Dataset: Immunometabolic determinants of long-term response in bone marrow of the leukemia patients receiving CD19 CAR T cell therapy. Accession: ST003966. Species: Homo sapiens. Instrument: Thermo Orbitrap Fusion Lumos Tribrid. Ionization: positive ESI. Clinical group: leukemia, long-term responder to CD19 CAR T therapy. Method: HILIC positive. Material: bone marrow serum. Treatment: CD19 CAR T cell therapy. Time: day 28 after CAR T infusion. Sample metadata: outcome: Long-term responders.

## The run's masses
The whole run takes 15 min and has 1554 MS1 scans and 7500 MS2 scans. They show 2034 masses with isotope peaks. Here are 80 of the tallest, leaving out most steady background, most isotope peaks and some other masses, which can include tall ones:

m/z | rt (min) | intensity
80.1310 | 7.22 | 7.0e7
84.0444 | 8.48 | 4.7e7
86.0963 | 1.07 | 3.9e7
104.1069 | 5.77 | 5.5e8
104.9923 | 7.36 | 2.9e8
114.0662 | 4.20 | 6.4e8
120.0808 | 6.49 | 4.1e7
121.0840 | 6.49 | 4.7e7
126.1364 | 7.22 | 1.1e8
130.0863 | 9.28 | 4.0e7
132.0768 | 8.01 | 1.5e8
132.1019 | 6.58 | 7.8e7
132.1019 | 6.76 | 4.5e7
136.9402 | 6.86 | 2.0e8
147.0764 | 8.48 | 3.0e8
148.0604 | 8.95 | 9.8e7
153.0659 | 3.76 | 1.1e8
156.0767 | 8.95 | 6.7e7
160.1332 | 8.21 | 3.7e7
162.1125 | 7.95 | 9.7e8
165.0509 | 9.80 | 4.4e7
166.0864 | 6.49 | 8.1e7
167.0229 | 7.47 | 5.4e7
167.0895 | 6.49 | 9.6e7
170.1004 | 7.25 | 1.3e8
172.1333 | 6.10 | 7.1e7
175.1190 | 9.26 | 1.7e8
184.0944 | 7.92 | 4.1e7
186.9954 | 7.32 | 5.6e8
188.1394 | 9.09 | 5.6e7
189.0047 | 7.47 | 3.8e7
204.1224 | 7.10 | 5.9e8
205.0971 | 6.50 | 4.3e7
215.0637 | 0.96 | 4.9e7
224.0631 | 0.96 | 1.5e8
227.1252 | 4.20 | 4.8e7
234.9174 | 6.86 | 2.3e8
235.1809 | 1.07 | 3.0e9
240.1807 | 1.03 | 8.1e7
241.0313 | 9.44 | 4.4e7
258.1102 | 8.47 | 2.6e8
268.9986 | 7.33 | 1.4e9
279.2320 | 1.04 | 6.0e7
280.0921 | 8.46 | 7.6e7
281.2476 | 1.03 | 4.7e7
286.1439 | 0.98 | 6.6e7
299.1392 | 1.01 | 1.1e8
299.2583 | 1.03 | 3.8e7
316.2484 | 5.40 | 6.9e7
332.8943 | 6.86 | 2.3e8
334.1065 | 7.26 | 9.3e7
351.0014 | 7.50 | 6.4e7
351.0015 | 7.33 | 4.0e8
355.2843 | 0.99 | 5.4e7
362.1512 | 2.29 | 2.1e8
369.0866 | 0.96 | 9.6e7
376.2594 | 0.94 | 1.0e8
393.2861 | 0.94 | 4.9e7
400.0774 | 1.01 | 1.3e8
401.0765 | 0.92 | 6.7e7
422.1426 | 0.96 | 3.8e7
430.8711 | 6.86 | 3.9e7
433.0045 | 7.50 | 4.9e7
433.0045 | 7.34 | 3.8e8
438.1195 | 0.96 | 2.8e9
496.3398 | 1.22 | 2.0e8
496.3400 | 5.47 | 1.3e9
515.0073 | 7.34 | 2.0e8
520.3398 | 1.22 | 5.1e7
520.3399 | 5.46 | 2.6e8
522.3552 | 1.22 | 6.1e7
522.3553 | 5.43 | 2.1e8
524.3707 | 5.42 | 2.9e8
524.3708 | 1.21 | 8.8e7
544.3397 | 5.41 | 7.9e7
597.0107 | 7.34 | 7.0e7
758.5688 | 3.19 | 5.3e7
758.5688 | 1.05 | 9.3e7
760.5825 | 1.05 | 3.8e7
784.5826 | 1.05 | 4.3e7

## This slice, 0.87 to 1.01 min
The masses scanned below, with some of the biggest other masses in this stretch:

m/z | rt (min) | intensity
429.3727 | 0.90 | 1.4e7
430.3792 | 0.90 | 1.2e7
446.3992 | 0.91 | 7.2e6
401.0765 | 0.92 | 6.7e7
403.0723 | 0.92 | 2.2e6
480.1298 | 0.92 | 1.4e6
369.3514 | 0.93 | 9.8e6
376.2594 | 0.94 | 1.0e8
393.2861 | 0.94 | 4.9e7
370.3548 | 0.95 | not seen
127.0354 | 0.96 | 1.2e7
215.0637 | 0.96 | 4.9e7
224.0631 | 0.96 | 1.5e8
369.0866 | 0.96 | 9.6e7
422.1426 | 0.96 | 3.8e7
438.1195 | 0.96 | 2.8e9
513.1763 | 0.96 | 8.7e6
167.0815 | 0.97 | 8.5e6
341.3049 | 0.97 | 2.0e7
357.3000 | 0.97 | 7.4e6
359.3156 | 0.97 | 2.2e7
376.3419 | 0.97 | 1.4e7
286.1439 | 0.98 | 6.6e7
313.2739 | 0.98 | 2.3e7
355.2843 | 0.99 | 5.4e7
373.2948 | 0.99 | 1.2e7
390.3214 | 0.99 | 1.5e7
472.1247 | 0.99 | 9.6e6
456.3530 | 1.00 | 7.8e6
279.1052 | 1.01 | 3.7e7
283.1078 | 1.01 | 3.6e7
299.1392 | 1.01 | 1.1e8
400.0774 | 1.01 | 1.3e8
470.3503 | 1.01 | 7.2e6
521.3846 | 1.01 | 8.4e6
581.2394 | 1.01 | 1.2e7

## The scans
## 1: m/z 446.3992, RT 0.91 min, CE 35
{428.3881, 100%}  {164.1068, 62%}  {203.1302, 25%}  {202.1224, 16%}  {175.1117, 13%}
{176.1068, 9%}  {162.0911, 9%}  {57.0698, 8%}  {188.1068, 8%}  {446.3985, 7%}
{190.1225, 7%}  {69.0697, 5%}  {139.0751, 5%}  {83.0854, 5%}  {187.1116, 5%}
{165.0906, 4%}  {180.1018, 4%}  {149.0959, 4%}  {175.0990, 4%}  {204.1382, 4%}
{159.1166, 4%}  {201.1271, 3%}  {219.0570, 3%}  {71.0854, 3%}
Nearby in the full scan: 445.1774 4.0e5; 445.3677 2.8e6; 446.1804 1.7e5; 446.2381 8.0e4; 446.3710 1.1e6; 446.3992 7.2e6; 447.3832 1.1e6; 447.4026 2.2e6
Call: Peaks explained: 428.3881 C29H50NO+, 202.1224 C13H16NO+, 164.1068 C10H14NO+. Ion formula C29H52NO2+; adduct and structure open. (p = 0.91).
Chance of each structure for C29H51NO2 [M+H]+:
- 18% Cc1c(C)c2c(c(C)c1NO)CCC(C)(CCCC(C)CCCC(C)CCCC(C)C)O2
- 82% other

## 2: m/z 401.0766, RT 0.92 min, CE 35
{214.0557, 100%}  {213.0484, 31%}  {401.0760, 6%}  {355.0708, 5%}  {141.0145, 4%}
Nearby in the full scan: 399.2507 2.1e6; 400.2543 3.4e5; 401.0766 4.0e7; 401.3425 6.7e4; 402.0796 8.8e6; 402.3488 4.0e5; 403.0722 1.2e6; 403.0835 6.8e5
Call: Formula candidates: C20H15F2N2O3S+ 0.55; C17H16F3N2O4S+ 0.27. Top candidate: [M+H]+ of C20H14F2N2O3S. Assuming C20H15F2N2O3S+: assigned product ions: 355.0708 C19H13F2N2OS+, 213.0484 C9H10FN2OS+.

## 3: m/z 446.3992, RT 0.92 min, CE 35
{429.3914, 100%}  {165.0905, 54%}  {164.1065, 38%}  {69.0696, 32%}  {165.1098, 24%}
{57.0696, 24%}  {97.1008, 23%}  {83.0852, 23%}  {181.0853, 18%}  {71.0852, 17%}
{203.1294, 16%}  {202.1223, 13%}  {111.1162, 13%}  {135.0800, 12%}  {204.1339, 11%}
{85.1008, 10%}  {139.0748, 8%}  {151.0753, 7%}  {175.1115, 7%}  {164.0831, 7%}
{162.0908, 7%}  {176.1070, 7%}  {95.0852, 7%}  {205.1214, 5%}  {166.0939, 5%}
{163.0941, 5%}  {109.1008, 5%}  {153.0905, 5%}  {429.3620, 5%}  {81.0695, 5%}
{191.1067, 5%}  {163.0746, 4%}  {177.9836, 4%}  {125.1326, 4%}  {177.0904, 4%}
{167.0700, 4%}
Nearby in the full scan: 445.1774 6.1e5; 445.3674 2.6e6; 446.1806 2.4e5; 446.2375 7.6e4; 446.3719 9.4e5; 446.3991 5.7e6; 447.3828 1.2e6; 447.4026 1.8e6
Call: Ion formula C29H52NO2+; adduct and structure open. (p = 0.96) Likely class: Prenol lipids. Another ion of the same compound would help confirm this.

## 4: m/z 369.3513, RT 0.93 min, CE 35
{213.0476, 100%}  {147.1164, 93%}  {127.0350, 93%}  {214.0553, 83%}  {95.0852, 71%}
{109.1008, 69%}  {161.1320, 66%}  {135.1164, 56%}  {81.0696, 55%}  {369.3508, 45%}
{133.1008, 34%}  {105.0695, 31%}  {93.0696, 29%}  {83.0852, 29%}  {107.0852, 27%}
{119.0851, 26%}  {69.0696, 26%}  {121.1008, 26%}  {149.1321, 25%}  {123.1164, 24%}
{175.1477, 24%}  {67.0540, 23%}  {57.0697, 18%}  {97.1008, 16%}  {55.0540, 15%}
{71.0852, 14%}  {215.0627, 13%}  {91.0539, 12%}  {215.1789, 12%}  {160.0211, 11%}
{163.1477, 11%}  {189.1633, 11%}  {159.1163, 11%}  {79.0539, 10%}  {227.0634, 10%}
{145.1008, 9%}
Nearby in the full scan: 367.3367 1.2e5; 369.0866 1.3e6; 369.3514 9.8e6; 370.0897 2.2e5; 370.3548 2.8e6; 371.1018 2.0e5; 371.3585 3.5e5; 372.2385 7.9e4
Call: Fragments: 147.1164 C11H15+, 95.0852 C7H11+. C27H45+; most likely C27H48O2 as [M+H-2H2O]+. No structure assigned. (p = 0.80).
Chance of each structure for C27H48O2 [M+H-2H2O]+:
- 4% 5beta-cholestane-3alpha,7alpha-diol, CC(C)CCCC(C)C1CCC2C3C(O)CC4CC(O)CCC4(C)C3CCC12C
- 3% CC(C)CCCC(C)C1CCC2C3CCC4CC(O)CC(O)C4(C)C3CCC12C
- 3% 5-beta-cholestan-3-beta,6-beta-diol, CC(C)CCCC(C)C1CCC2C3CC(O)C4CC(O)CCC4(C)C3CCC12C
- 90% other

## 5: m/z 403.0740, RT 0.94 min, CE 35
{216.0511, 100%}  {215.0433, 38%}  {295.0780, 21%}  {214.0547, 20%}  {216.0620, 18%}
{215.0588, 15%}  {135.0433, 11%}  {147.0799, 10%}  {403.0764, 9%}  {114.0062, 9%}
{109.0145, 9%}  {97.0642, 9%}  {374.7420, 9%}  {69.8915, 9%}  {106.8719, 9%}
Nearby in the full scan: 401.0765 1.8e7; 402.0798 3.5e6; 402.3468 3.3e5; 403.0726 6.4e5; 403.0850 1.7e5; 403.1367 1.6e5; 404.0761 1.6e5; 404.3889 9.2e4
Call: By mass alone: 97.0642 C6H9O+. Formula candidates: C14H19N4O6S2+ 0.25. The spectrum may be mixed.

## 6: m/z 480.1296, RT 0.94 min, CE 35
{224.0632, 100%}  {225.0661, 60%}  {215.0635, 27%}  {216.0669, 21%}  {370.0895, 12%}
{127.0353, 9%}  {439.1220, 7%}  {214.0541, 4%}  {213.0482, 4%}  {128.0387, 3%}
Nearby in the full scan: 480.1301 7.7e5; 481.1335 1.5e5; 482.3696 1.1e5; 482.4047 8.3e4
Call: Peaks explained: 216.0669 C10H7FN5+, 127.0353 C7H5F2+. Ion formula probably C24H20F2N5O2S+. (p = 0.52)

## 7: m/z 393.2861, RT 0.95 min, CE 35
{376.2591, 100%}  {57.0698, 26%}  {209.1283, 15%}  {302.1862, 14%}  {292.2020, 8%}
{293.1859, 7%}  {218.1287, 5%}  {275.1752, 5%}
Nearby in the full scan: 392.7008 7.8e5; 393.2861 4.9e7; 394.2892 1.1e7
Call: Mass differences fit NH3 to 376.2591. Assigned product ions: 376.2591 C21H34N3O3+, 293.1859 C16H25N2O3+, 209.1283 C11H17N2O2+, 57.0698 C4H9+. Tentatively CC(C)(C)C(=O)Nc1cc(NC(=O)C(C)(C)C)cc(NC(=O)C(C)(C)C)c1 or a related isomer (C21H33N3O3, [M+NH4]+). (p = 0.51).
Chance of each structure for C21H33N3O3 [M+NH4]+:
- 36% CC(C)(C)C(=O)Nc1cc(NC(=O)C(C)(C)C)cc(NC(=O)C(C)(C)C)c1
- 64% other

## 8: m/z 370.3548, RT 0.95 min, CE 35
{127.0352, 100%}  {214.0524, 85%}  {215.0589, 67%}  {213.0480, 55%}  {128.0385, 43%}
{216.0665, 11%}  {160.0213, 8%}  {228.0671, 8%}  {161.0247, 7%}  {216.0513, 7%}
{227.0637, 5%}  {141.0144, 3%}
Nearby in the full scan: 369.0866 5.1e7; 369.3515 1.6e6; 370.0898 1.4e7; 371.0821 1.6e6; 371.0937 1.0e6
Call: Ion formula C27H45+; adduct and structure open. The selected precursor is its M+1 isotope peak.

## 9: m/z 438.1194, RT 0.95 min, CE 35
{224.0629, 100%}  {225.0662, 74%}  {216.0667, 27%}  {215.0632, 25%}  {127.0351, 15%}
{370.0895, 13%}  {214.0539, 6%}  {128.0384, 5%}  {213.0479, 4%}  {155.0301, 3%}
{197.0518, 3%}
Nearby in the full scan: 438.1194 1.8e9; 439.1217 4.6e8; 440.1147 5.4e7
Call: Peaks explained: 224.0629 C10H8F2N3O+, 216.0667 C10H7FN5+, 127.0351 C7H5F2+. [M+H]+ of C22H17F2N5OS: Ravuconazole, CC(c1nc(-c2ccc(C#N)cc2)cs1)C(O)(Cn1cncn1)c1ccc(F)cc1F, or an isomer much like it. (p = 0.99) Likely class: Benzene and substituted derivatives.

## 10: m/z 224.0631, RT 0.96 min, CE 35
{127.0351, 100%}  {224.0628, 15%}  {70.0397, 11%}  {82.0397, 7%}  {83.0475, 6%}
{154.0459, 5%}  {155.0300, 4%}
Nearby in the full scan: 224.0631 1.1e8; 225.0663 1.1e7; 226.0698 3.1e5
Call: Appears at about the same time as scan 9, which has this ion among its fragments, so it may be a piece broken off in the ion source. Going by this scan only: Assigned ions: 154.0459 C8H6F2N+, 127.0351 C7H5F2+, 82.0397 C3H4N3+. Ion formula C10H8F2N3O+; adduct and structure open. Possibly formed in the source. (p = 0.99)

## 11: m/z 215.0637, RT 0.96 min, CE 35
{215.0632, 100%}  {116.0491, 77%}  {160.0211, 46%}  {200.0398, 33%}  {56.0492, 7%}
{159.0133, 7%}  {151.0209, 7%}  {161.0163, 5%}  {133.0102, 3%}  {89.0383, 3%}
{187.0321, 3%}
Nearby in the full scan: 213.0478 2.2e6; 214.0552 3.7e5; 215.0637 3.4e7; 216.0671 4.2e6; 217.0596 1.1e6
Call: Elutes with scan 9, whose fragments include this mass, so it may be a piece formed before the scan. Without that clue: Peaks explained: 161.0163 C8H5N2S+, 160.0211 C9H6NS+, 116.0491 C8H6N+, 56.0492 C3H6N+. Ion formula C12H11N2S+; adduct and structure open. Possibly formed in the source. (p = 1.00)

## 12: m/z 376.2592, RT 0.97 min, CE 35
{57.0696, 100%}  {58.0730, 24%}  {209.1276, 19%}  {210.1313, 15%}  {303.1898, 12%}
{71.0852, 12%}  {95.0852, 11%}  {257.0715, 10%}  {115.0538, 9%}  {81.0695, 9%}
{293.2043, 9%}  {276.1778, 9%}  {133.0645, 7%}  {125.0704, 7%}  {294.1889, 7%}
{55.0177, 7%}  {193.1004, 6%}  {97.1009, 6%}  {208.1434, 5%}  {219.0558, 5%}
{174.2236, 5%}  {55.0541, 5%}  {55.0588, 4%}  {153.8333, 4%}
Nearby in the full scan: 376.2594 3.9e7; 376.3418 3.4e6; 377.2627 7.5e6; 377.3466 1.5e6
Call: Comes out with scan 7, and together they fit one molecule, C21H33N3O3, as [M+NH4]+ there and [M+H]+ here. That would make the ion C21H34N3O3+.

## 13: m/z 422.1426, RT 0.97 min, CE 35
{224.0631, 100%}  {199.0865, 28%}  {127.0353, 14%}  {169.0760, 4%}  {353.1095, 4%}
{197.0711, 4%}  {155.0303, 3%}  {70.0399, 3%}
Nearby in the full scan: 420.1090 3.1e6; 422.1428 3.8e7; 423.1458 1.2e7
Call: Assigned product ions: 224.0631 C10H8F2N3O+, 127.0353 C7H5F2+. Tentatively CC(c1cc(-c2ccc(C#N)cc2)no1)C(O)(Cn1cncn1)c1ccc(F)cc1F or a related isomer (C22H17F2N5O2, [M+H]+). (p = 0.52).
Chance of each structure for C22H17F2N5O2 [M+H]+:
- 17% CC(c1cc(-c2ccc(C#N)cc2)no1)C(O)(Cn1cncn1)c1ccc(F)cc1F
- 11% CC(c1nc(-c2ccc(C#N)cc2)co1)C(O)(Cn1cncn1)c1ccc(F)cc1F (in silico)
- 72% other

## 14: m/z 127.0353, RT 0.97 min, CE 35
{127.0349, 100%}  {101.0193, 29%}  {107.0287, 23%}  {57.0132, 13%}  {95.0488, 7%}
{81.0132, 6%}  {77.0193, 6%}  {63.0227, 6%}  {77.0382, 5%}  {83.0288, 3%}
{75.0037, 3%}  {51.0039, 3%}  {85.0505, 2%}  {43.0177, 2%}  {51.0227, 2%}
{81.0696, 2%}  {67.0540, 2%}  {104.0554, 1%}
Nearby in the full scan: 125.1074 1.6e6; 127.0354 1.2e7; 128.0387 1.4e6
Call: Appears at about the same time as scan 9, which has this ion among its fragments, so it may be a piece formed before the scan. Without that clue: Mass differences fit HF to 107.0287. Fragments: 107.0287 C7H4F+, 101.0193 C5H3F2+, 57.0132 C3H2F+. Ion formula probably C7H5F2+. Possibly formed in the source. (p = 0.51)

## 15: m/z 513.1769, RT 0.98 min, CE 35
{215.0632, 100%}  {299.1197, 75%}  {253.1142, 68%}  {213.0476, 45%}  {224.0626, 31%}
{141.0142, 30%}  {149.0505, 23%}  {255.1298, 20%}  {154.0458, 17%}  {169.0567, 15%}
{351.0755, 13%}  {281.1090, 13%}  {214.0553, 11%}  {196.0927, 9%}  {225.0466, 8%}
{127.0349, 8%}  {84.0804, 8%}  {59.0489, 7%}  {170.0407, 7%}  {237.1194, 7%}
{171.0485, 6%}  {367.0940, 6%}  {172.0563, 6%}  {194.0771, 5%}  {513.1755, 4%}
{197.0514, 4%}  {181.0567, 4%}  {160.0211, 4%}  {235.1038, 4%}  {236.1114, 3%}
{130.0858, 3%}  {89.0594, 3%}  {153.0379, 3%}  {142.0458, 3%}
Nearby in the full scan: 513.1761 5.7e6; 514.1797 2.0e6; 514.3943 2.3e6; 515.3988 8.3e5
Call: By mass alone: 84.0804 C5H10N+, 59.0489 C3H7O+. Formula candidates: C26H27F2N4O3S+ 0.42.

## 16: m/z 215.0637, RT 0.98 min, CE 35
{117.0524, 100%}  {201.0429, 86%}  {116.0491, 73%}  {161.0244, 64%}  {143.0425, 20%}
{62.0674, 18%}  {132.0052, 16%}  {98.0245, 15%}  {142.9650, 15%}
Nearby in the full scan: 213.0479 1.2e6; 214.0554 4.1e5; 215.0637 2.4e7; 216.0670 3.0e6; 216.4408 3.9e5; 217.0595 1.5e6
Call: Comes out with scan 9, which has this ion among its fragments, so it may be a piece broken off in the ion source. Going by this scan only: Ion formula C12H11N2S+; adduct and structure open. A better scan would help confirm this. Much of the strong signal is not assigned to this ion.

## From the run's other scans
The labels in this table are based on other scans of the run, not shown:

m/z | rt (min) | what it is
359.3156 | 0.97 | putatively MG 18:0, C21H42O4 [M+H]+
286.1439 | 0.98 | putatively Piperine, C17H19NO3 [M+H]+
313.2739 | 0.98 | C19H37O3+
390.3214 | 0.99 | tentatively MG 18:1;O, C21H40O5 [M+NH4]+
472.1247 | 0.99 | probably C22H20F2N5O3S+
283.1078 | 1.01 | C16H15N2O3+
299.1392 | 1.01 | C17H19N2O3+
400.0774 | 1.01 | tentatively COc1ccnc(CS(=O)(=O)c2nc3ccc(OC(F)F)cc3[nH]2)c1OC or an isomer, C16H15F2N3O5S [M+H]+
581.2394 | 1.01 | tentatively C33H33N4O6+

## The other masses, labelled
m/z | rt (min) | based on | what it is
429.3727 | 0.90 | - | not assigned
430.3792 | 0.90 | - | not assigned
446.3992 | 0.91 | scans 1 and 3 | C29H52NO2+
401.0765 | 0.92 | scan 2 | not assigned
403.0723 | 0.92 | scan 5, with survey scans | probably an isotope peak of 401.0765
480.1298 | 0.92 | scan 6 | tentatively C24H20F2N5O2S+
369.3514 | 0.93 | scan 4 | probably C27H48O2 [M+H-2H2O]+
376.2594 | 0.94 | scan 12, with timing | probably [M+H]+ of the molecule that gives 393.2861 (C21H33N3O3), usually a lab contaminant
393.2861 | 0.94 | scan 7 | tentatively CC(C)(C)C(=O)Nc1cc(NC(=O)C(C)(C)C)cc(NC(=O)C(C)(C)C)c1 or an isomer, C21H33N3O3 [M+NH4]+, usually a lab contaminant
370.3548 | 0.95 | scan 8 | perhaps an isotope peak of C27H45+ (not in the survey scan, so doubtful)
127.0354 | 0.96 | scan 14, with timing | C7H5F2+, probably an in-source fragment of the molecule that gives 438.1195 (Ravuconazole or an isomer)
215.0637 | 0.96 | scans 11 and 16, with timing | C12H11N2S+, probably an in-source fragment of the molecule that gives 438.1195 (Ravuconazole or an isomer)
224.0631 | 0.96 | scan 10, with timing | C10H8F2N3O+, probably an in-source fragment of the molecule that gives 438.1195 (Ravuconazole or an isomer)
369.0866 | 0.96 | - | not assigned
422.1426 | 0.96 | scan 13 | tentatively CC(c1cc(-c2ccc(C#N)cc2)no1)C(O)(Cn1cncn1)c1ccc(F)cc1F or an isomer, C22H17F2N5O2 [M+H]+
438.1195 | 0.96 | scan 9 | Ravuconazole or an isomer, C22H17F2N5OS [M+H]+
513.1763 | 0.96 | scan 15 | not assigned
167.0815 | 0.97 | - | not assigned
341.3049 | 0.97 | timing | probably [M+H-H2O]+ of the molecule that gives 359.3156 (putatively MG 18:0)
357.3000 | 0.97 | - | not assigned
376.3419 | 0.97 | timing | probably [M+NH4]+ of the molecule that gives 359.3156 (putatively MG 18:0)
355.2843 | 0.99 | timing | probably [M+H-H2O]+ of the molecule that gives 390.3214 (tentatively MG 18:1;O)
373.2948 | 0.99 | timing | probably [M+H]+ of the molecule that gives 390.3214 (tentatively MG 18:1;O)
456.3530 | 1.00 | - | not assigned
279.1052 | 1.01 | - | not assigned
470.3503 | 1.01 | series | likely an ethoxylated polymer, in a series with steps of C2H4O
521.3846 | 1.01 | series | likely an ethoxylated polymer, in a series with steps of C2H4O

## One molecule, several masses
- At 0.94 min, 2 masses probably come from one molecule, tentatively CC(C)(C)C(=O)Nc1cc(NC(=O)C(C)(C)C)cc(NC(=O)C(C)(C)C)c1 or an isomer (C21H33N3O3), usually a lab contaminant: 393.2861 [M+NH4]+ and 376.2594 [M+H]+.
- At 0.96 min, 4 masses probably come from one molecule, Ravuconazole or an isomer (C22H17F2N5OS): 438.1195 [M+H]+, 127.0354 fragment, 215.0637 fragment and 224.0631 fragment.
- At 0.97 min, 3 masses probably come from one molecule, putatively MG 18:0 (C21H42O4): 359.3156 [M+H]+, 376.3419 [M+NH4]+ and 341.3049 [M+H-H2O]+.
- At 0.99 min, 3 masses probably come from one molecule, tentatively MG 18:1;O (C21H40O5): 390.3214 [M+NH4]+, 373.2948 [M+H]+ and 355.2843 [M+H-H2O]+.